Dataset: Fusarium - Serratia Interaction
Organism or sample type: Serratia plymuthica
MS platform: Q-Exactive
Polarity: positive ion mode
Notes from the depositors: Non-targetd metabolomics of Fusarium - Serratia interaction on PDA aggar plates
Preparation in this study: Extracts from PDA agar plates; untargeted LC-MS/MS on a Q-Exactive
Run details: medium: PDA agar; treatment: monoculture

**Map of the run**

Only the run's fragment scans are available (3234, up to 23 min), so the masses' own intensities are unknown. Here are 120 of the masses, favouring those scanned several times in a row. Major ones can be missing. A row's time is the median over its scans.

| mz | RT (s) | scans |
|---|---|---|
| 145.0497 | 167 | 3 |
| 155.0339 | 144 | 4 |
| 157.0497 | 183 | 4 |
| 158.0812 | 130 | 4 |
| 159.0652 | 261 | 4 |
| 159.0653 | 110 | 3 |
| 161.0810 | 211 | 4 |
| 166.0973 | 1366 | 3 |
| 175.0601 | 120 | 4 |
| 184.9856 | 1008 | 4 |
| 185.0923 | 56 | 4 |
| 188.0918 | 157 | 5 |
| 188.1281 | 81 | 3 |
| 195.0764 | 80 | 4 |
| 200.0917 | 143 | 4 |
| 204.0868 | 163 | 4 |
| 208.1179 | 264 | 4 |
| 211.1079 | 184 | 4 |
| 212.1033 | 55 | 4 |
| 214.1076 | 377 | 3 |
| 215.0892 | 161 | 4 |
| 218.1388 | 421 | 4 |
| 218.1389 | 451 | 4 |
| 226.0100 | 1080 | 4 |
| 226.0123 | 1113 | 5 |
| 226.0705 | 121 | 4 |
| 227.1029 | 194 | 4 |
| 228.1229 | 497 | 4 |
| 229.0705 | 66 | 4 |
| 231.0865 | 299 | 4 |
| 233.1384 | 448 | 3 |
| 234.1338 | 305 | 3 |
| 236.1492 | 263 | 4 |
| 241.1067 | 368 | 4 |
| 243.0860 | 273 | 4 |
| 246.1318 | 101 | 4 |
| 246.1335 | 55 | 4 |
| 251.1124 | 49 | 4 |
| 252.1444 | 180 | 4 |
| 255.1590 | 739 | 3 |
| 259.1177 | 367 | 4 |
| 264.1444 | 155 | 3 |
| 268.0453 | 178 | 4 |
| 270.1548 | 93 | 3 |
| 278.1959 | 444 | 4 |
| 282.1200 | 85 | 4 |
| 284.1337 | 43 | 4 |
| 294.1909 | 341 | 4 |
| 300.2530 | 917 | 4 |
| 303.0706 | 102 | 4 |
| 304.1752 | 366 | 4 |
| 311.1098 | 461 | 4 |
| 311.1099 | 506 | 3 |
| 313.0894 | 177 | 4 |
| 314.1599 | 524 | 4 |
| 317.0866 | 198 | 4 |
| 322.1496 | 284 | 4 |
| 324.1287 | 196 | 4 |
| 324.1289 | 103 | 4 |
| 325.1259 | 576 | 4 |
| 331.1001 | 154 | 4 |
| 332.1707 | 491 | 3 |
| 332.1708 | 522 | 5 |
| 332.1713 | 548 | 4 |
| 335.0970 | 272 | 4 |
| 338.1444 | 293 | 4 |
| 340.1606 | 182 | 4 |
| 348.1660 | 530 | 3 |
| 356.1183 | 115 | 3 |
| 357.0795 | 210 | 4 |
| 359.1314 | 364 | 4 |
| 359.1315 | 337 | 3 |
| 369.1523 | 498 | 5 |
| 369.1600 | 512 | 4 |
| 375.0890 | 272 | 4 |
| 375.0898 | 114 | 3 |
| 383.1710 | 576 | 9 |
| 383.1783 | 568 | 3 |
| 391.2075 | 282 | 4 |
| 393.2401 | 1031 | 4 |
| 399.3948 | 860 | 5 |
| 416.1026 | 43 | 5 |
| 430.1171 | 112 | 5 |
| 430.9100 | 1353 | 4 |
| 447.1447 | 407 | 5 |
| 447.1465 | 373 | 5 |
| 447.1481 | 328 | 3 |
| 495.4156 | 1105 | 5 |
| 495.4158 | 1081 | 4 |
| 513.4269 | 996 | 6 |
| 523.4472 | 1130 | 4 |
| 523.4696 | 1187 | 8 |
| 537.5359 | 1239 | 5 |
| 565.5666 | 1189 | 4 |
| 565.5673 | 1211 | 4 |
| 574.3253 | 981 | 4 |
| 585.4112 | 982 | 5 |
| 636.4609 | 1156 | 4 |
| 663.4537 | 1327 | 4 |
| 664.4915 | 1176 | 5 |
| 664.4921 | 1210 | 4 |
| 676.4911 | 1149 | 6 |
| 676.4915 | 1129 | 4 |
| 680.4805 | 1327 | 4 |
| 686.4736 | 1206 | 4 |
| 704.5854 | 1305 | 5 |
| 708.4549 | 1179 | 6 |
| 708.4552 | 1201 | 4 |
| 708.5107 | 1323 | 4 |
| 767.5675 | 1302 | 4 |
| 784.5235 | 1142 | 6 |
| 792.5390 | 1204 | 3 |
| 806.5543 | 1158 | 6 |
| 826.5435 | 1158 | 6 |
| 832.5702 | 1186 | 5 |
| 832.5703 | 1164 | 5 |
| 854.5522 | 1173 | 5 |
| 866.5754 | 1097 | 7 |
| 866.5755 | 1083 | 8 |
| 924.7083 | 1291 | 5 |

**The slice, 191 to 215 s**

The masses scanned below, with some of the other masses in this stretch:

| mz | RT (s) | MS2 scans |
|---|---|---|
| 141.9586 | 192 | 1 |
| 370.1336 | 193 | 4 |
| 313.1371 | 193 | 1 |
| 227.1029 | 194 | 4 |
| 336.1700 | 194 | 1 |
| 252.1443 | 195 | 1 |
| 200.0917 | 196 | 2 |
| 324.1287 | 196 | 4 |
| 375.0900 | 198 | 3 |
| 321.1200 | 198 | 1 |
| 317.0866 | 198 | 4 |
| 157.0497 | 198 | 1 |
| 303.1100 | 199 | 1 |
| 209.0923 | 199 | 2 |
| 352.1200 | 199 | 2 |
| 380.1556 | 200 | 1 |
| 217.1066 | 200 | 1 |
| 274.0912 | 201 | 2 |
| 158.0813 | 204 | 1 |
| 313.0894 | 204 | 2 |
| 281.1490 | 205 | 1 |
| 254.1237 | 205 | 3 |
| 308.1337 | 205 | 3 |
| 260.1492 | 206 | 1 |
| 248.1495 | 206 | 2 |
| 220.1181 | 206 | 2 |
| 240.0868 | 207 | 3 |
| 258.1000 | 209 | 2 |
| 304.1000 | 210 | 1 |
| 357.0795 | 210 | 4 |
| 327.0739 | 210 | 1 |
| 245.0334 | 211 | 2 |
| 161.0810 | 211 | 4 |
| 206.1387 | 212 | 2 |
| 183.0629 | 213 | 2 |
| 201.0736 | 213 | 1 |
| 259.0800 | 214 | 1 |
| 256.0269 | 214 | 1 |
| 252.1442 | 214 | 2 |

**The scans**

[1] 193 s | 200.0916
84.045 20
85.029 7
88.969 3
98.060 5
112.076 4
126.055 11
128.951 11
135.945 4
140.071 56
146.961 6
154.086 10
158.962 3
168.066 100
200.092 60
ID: Composition C9H14NO4+; not identified further. Estimated probability 1.00.
Peak formulas, by exact mass: 84.045 C4H6NO+ | 85.029 C4H5O2+ | 98.060 C5H8NO+ | 112.076 C6H10NO+ | 126.055 C6H8NO2+ | 140.071 C7H10NO2+ | 154.086 C8H12NO2+ | 168.066 C8H10NO3+ | 200.092 C9H14NO4+ (precursor)

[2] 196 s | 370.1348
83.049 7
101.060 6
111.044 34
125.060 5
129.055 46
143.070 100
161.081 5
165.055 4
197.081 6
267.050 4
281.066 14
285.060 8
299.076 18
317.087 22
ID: Ion C13H24NO11+, likely [M+NH4]+ of C13H20O11; structure open. Estimated probability 0.99.
Peak formulas, by exact mass: 83.049 C5H7O+ | 101.060 C5H9O2+ | 111.044 C6H7O2+ | 125.060 C7H9O2+ | 129.055 C6H9O3+ | 143.070 C7H11O3+ | 161.081 C7H13O4+ | 197.081 C10H13O4+ | 281.066 C13H13O7+ | 285.060 C12H13O8+ | 299.076 C13H15O8+ | 317.087 C13H17O9+

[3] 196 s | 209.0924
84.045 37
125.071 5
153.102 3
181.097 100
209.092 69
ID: Composition C10H13N2O3+; not identified further. Estimated probability 0.99. Likely class: Carboxylic acids and derivatives.
Peak formulas, by exact mass: 84.045 C4H6NO+ | 125.071 C6H9N2O+ | 181.097 C9H13N2O2+ | 209.092 C10H13N2O3+ (precursor)

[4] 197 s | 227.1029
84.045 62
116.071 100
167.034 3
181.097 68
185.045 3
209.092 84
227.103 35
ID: Ion C10H15N2O4+, likely [M+H]+ of C10H14N2O4; structure open. Estimated probability 0.88.
Possible structures for C10H14N2O4 [M+H]+ (probability): PyroGlu-Pro, O=C1CCC(C(=O)N2CCCC2C(=O)O)N1 (0.45) | CC1=NC(C(=O)N2CCCC2C(=O)O)CO1 (0.05) | Cyclo(Pro-Glu), O=C(O)CCC1NC(=O)C2CCCN2C1=O (0.03) | other (0.47)
Peak formulas, by exact mass: 84.045 C4H6NO+ | 116.071 C5H10NO2+ | 181.097 C9H13N2O2+ | 209.092 C10H13N2O3+ | 227.103 C10H15N2O4+ (precursor)

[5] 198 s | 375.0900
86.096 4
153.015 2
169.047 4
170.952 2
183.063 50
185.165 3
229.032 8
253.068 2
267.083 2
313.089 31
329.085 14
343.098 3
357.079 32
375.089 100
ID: Ion C13H20NaO11+, likely [M+Na]+ of C13H20O11; structure open. Estimated probability 0.97.
Peak formulas, by exact mass: 153.015 C5H6NaO4+ | 169.047 C6H10NaO4+ | 183.063 C7H12NaO4+ | 229.032 C7H10NaO7+ | 253.068 C10H14NaO6+ | 267.083 C11H16NaO6+ | 313.089 C12H18NaO8+ | 329.085 C12H18NaO9+ | 357.079 C13H18NaO10+ | 375.089 C13H20NaO11+ (precursor)

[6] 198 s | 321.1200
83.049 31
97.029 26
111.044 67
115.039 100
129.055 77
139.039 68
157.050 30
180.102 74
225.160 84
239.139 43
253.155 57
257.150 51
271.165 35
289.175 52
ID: Fragments with one fitting formula: 139.039 C7H7O3+, 115.039 C5H7O3+, 111.044 C6H7O2+, 97.029 C5H5O2+, 83.049 C5H7O+. No confident formula. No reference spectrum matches.

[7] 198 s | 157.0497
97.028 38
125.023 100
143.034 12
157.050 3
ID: Ion C7H9O4+, likely [M+H]+ of C7H8O4; structure open. Estimated probability 0.97.
Peak formulas, by exact mass: 97.028 C5H5O2+ | 125.023 C6H5O3+ | 143.034 C6H7O4+ | 157.050 C7H9O4+ (precursor)

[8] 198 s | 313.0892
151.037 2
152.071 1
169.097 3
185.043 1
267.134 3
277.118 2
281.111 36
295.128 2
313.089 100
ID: Ion C12H18NaO8+, likely [M+Na]+ of C12H18O8; structure open.

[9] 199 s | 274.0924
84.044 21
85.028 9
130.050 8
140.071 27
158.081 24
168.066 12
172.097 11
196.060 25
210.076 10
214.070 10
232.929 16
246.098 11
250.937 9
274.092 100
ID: Composition C11H16NO7+; not identified further. Estimated probability 0.98.
Peak formulas, by exact mass: 84.044 C4H6NO+ | 85.028 C4H5O2+ | 130.050 C5H8NO3+ | 140.071 C7H10NO2+ | 158.081 C7H12NO3+ | 168.066 C8H10NO3+ | 172.097 C8H14NO3+ | 196.060 C9H10NO4+ | 210.076 C10H12NO4+ | 214.070 C9H12NO5+ | 246.098 C10H16NO6+ | 274.092 C11H16NO7+ (precursor)

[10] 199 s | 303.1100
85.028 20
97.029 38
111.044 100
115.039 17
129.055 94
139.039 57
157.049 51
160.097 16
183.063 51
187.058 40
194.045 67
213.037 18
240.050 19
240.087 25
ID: Fragments with one fitting formula: 129.055 C6H9O3+, 115.039 C5H7O3+, 111.044 C6H7O2+, 97.029 C5H5O2+, 85.028 C4H5O2+. No confident formula. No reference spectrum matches.

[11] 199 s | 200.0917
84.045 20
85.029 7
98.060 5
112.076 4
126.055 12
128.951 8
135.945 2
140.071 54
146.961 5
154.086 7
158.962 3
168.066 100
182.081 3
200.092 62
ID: Composition C9H14NO4+; not identified further. Estimated probability 1.00.
Peak formulas, by exact mass: 84.045 C4H6NO+ | 85.029 C4H5O2+ | 98.060 C5H8NO+ | 126.055 C6H8NO2+ | 140.071 C7H10NO2+ | 154.086 C8H12NO2+ | 168.066 C8H10NO3+ | 200.092 C9H14NO4+ (precursor)

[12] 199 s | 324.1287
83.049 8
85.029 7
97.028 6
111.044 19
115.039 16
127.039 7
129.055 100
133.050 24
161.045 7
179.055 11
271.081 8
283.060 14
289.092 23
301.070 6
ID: Ion C12H22NO9+, likely [M+NH4]+ of C12H18O9; structure open. Estimated probability 0.99.
Peak formulas, by exact mass: 83.049 C5H7O+ | 85.029 C4H5O2+ | 97.028 C5H5O2+ | 111.044 C6H7O2+ | 115.039 C5H7O3+ | 127.039 C6H7O3+ | 129.055 C6H9O3+ | 133.050 C5H9O4+ | 161.045 C6H9O5+ | 179.055 C6H11O6+ | 271.081 C12H15O7+ | 289.092 C12H17O8+

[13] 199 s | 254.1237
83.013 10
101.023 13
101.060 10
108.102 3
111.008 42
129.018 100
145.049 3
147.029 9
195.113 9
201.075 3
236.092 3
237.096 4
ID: Ion C9H20NO7+, likely [M+NH4]+ of C9H16O7; structure open. Estimated probability 0.99.
Peak formulas, by exact mass: 83.013 C4H3O2+ | 101.023 C4H5O3+ | 101.060 C5H9O2+ | 111.008 C5H3O3+ | 129.018 C5H5O4+ | 237.096 C9H17O7+

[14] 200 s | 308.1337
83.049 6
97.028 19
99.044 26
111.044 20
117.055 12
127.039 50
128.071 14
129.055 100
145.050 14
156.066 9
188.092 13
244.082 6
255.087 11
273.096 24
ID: Ion C12H22NO8+, likely [M+NH4]+ of C12H18O8; structure open. Estimated probability 0.96.
Peak formulas, by exact mass: 83.049 C5H7O+ | 97.028 C5H5O2+ | 99.044 C5H7O2+ | 111.044 C6H7O2+ | 117.055 C5H9O3+ | 127.039 C6H7O3+ | 129.055 C6H9O3+ | 145.050 C6H9O4+ | 156.066 C7H10NO3+ | 188.092 C8H14NO4+ | 244.082 C10H14NO6+ | 255.087 C12H15O6+ | 273.096 C12H17O7+

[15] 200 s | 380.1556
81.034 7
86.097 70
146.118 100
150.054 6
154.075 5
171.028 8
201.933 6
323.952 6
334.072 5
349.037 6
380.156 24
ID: Formula candidates: C15H26NO10+ 0.74. Assuming C15H26NO10+: assigned ions: 171.028 C7H7O5+, 150.054 C8H8NO2+, 81.034 C5H5O+. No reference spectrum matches.

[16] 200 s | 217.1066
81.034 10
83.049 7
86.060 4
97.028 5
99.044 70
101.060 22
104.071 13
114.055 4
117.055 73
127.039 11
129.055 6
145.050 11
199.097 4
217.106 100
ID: Composition C10H17O5+; not identified further. Estimated probability 0.98.
Peak formulas, by exact mass: 81.034 C5H5O+ | 83.049 C5H7O+ | 97.028 C5H5O2+ | 99.044 C5H7O2+ | 101.060 C5H9O2+ | 117.055 C5H9O3+ | 127.039 C6H7O3+ | 129.055 C6H9O3+ | 145.050 C6H9O4+ | 199.097 C10H15O4+ | 217.106 C10H17O5+ (precursor)

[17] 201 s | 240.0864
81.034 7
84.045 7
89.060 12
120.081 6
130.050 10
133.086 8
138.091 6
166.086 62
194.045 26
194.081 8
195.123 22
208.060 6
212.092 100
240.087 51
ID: Composition C11H14NO5+; not identified further. Estimated probability 0.99.
Peak formulas, by exact mass: 81.034 C5H5O+ | 84.045 C4H6NO+ | 89.060 C4H9O2+ | 120.081 C8H10N+ | 130.050 C5H8NO3+ | 138.091 C8H12NO+ | 166.086 C9H12NO2+ | 194.045 C9H8NO4+ | 194.081 C10H12NO3+ | 208.060 C10H10NO4+ | 212.092 C10H14NO4+ | 240.087 C11H14NO5+ (precursor)

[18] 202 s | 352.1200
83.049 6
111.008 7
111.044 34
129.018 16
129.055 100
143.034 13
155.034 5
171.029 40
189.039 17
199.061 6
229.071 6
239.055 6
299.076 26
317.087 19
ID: Fragments with one fitting formula: 111.044 C6H7O2+, 111.008 C5H3O3+, 83.049 C5H7O+. No confident formula. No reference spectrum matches.

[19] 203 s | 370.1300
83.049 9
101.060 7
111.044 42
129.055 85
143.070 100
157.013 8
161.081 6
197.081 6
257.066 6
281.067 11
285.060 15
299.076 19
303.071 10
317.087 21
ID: Fragments with one fitting formula: 143.070 C7H11O3+, 129.055 C6H9O3+, 111.044 C6H7O2+, 83.049 C5H7O+. No confident formula. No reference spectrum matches.

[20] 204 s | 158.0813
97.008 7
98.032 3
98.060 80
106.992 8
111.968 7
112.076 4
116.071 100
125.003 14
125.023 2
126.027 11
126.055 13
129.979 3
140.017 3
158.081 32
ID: Composition C7H12NO3+; not identified further. Estimated probability 1.00.
Possible structures for C7H11NO3 [M+H]+ (probability): N-acetylproline, CC(=O)N1CCCC1C(=O)O (0.08) | 1-acetylpyrrolidine-3-carboxylic acid, CC(=O)N1CCC(C(=O)O)C1 (0.05) | other (0.87)
Peak formulas, by exact mass: 98.060 C5H8NO+ | 112.076 C6H10NO+ | 116.071 C5H10NO2+ | 126.055 C6H8NO2+ | 158.081 C7H12NO3+ (precursor)

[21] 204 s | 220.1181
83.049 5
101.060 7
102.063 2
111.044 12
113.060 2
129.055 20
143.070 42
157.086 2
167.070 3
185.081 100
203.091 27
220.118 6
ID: Composition C9H18NO5+; not identified further. Estimated probability 1.00.
Peak formulas, by exact mass: 83.049 C5H7O+ | 101.060 C5H9O2+ | 111.044 C6H7O2+ | 129.055 C6H9O3+ | 143.070 C7H11O3+ | 185.081 C9H13O4+ | 203.091 C9H15O5+ | 220.118 C9H18NO5+ (precursor)

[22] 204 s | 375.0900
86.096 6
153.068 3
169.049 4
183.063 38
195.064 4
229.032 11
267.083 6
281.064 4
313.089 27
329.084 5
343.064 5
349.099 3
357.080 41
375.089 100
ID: Losses from the precursor: H2O to 357.080, CH4O to 343.064, CH2O2 to 329.084, C6H10O4 to 229.032. Fragments with one fitting formula: 86.096 C5H12N+. No confident formula. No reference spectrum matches.

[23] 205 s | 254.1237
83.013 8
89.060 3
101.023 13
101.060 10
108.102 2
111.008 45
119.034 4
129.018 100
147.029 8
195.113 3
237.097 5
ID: Ion C9H20NO7+, likely [M+NH4]+ of C9H16O7; structure open. Estimated probability 0.99.
Peak formulas, by exact mass: 83.013 C4H3O2+ | 101.023 C4H5O3+ | 101.060 C5H9O2+ | 111.008 C5H3O3+ | 129.018 C5H5O4+ | 237.097 C9H17O7+

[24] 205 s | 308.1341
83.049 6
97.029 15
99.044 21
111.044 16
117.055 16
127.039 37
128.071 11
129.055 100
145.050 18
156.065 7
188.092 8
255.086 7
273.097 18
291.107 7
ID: Ion C12H22NO8+, likely [M+NH4]+ of C12H18O8; structure open. Estimated probability 0.97.
Peak formulas, by exact mass: 83.049 C5H7O+ | 97.029 C5H5O2+ | 99.044 C5H7O2+ | 111.044 C6H7O2+ | 117.055 C5H9O3+ | 127.039 C6H7O3+ | 129.055 C6H9O3+ | 145.050 C6H9O4+ | 156.065 C7H10NO3+ | 188.092 C8H14NO4+ | 255.086 C12H15O6+ | 273.097 C12H17O7+ | 291.107 C12H19O8+

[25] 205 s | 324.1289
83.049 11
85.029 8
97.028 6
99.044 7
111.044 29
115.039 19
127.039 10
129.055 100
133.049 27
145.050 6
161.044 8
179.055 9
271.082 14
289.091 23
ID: Ion C12H22NO9+, likely [M+NH4]+ of C12H18O9; structure open. Estimated probability 0.99.
Peak formulas, by exact mass: 83.049 C5H7O+ | 85.029 C4H5O2+ | 97.028 C5H5O2+ | 99.044 C5H7O2+ | 111.044 C6H7O2+ | 115.039 C5H7O3+ | 127.039 C6H7O3+ | 129.055 C6H9O3+ | 133.049 C5H9O4+ | 145.050 C6H9O4+ | 161.044 C6H9O5+ | 179.055 C6H11O6+ | 271.082 C12H15O7+ | 289.091 C12H17O8+

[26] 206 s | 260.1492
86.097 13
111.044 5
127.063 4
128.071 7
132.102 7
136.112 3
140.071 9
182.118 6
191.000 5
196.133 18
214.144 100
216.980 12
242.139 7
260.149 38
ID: Ion C12H22NO5+, likely [M+H]+ of C12H21NO5; structure open. Estimated probability 0.97. Likely class: Carboxylic acids and derivatives.
Peak formulas, by exact mass: 86.097 C5H12N+ | 111.044 C6H7O2+ | 128.071 C6H10NO2+ | 132.102 C6H14NO2+ | 140.071 C7H10NO2+ | 182.118 C10H16NO2+ | 196.133 C11H18NO2+ | 214.144 C11H20NO3+ | 242.139 C12H20NO4+ | 260.149 C12H22NO5+ (precursor)

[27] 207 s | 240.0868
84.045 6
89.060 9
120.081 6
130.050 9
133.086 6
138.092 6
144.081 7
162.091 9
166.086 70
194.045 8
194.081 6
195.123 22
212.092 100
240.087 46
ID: Composition C11H14NO5+; not identified further. Estimated probability 0.99.
Peak formulas, by exact mass: 84.045 C4H6NO+ | 89.060 C4H9O2+ | 120.081 C8H10N+ | 130.050 C5H8NO3+ | 138.092 C8H12NO+ | 144.081 C10H10N+ | 162.091 C10H12NO+ | 166.086 C9H12NO2+ | 194.045 C9H8NO4+ | 194.081 C10H12NO3+ | 212.092 C10H14NO4+ | 240.087 C11H14NO5+ (precursor)

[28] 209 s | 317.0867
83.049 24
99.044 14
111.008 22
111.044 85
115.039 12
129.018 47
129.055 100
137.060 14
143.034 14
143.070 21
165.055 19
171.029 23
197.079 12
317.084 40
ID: Formula only (level 4): ion C13H17O9+; adduct uncertain.
Peak formulas, by exact mass: 83.049 C5H7O+ | 99.044 C5H7O2+ | 111.008 C5H3O3+ | 111.044 C6H7O2+ | 115.039 C5H7O3+ | 129.018 C5H5O4+ | 129.055 C6H9O3+ | 137.060 C8H9O2+ | 143.034 C6H7O4+ | 143.070 C7H11O3+ | 165.055 C9H9O3+ | 171.029 C7H7O5+ | 317.084 C13H17O9+ (precursor)

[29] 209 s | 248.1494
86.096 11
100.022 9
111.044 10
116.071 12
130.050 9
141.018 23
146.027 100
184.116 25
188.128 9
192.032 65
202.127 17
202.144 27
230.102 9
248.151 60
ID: Composition C11H22NO5+; not identified further. This scan alone may not settle the call. Much of the strong signal is not assigned to this ion.

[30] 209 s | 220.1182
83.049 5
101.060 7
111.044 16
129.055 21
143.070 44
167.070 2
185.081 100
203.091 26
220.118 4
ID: Composition C9H18NO5+; not identified further. Estimated probability 1.00.
Peak formulas, by exact mass: 83.049 C5H7O+ | 101.060 C5H9O2+ | 111.044 C6H7O2+ | 129.055 C6H9O3+ | 143.070 C7H11O3+ | 185.081 C9H13O4+ | 203.091 C9H15O5+ | 220.118 C9H18NO5+ (precursor)

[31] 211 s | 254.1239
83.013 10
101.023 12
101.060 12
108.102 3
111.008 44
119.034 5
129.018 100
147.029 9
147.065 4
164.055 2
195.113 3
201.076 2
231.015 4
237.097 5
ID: Ion C9H20NO7+, likely [M+NH4]+ of C9H16O7; structure open. Estimated probability 0.99.
Peak formulas, by exact mass: 83.013 C4H3O2+ | 101.023 C4H5O3+ | 101.060 C5H9O2+ | 111.008 C5H3O3+ | 119.034 C4H7O4+ | 129.018 C5H5O4+ | 237.097 C9H17O7+

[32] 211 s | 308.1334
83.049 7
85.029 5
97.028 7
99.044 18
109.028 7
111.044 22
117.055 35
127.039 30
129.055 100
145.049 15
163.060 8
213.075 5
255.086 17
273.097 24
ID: Ion C12H22NO8+, likely [M+NH4]+ of C12H18O8; structure open. Estimated probability 0.98.
Peak formulas, by exact mass: 83.049 C5H7O+ | 85.029 C4H5O2+ | 97.028 C5H5O2+ | 99.044 C5H7O2+ | 109.028 C6H5O2+ | 111.044 C6H7O2+ | 117.055 C5H9O3+ | 127.039 C6H7O3+ | 129.055 C6H9O3+ | 145.049 C6H9O4+ | 163.060 C6H11O5+ | 213.075 C10H13O5+ | 255.086 C12H15O6+ | 273.097 C12H17O7+

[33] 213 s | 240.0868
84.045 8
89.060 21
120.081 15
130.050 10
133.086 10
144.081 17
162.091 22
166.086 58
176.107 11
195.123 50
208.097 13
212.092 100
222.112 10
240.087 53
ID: Composition C11H14NO5+; not identified further. Estimated probability 0.99.
Peak formulas, by exact mass: 84.045 C4H6NO+ | 89.060 C4H9O2+ | 120.081 C8H10N+ | 130.050 C5H8NO3+ | 144.081 C10H10N+ | 162.091 C10H12NO+ | 166.086 C9H12NO2+ | 212.092 C10H14NO4+ | 240.087 C11H14NO5+ (precursor)

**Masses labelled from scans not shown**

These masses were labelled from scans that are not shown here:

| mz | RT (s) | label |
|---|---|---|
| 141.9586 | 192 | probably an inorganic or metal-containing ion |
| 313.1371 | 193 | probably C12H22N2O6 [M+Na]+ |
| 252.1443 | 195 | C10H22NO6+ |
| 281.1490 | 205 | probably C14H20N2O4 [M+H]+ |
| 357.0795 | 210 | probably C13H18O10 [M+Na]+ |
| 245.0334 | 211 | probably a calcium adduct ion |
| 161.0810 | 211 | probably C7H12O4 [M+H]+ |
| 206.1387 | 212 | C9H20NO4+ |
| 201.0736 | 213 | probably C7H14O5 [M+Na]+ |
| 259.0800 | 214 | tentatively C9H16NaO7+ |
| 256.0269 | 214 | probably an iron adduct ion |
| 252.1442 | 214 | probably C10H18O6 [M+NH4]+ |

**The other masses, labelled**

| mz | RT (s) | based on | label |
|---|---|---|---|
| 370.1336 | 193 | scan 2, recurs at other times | probably C13H20O11 [M+NH4]+ (perhaps background, or a peak's tail) |
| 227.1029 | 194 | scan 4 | probably C10H14N2O4 [M+H]+ |
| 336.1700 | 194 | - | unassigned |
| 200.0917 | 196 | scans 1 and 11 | C9H14NO4+ |
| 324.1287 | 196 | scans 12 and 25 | probably C12H18O9 [M+NH4]+ |
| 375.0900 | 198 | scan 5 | probably C13H20O11 [M+Na]+ |
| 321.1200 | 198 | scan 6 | unassigned |
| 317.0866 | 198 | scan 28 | C13H17O9+ |
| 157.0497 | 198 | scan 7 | probably C7H8O4 [M+H]+ |
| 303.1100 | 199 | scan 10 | unassigned |
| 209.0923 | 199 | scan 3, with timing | probably [M+H-H2O]+ of the molecule that gives 227.1029 (C10H14N2O4) |
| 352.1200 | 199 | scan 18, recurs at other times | unassigned (perhaps background, or a peak's tail) |
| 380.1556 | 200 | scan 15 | unassigned |
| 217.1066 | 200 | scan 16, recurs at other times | C10H17O5+ (perhaps background, or a peak's tail) |
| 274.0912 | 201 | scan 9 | C11H16NO7+ |
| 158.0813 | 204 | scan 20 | C7H12NO3+ |
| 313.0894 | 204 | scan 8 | probably C12H18O8 [M+Na]+ |
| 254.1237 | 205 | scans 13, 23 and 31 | probably C9H16O7 [M+NH4]+ |
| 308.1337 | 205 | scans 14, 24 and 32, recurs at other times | probably C12H18O8 [M+NH4]+ (perhaps background, or a peak's tail) |
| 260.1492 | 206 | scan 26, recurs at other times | probably C12H21NO5 [M+H]+ (perhaps background, or a peak's tail) |
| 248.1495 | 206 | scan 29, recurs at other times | probably C11H22NO5+ (the spectrum may be mixed) (perhaps background, or a peak's tail) |
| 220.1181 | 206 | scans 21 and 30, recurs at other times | C9H18NO5+ (perhaps background, or a peak's tail) |
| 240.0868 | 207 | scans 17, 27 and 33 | C11H14NO5+ |
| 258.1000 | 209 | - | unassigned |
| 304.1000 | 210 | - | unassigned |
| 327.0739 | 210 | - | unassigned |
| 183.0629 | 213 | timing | probably [M+Na]+ of the molecule that gives 161.0810 (C7H12O4) |

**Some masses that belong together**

- At 194 s, 2 masses probably come from one molecule, C10H14N2O4: 227.1029 [M+H]+ and 209.0923 [M+H-H2O]+.
- At 211 s, 2 masses probably come from one molecule, C7H12O4: 161.0810 [M+H]+ and 183.0629 [M+Na]+.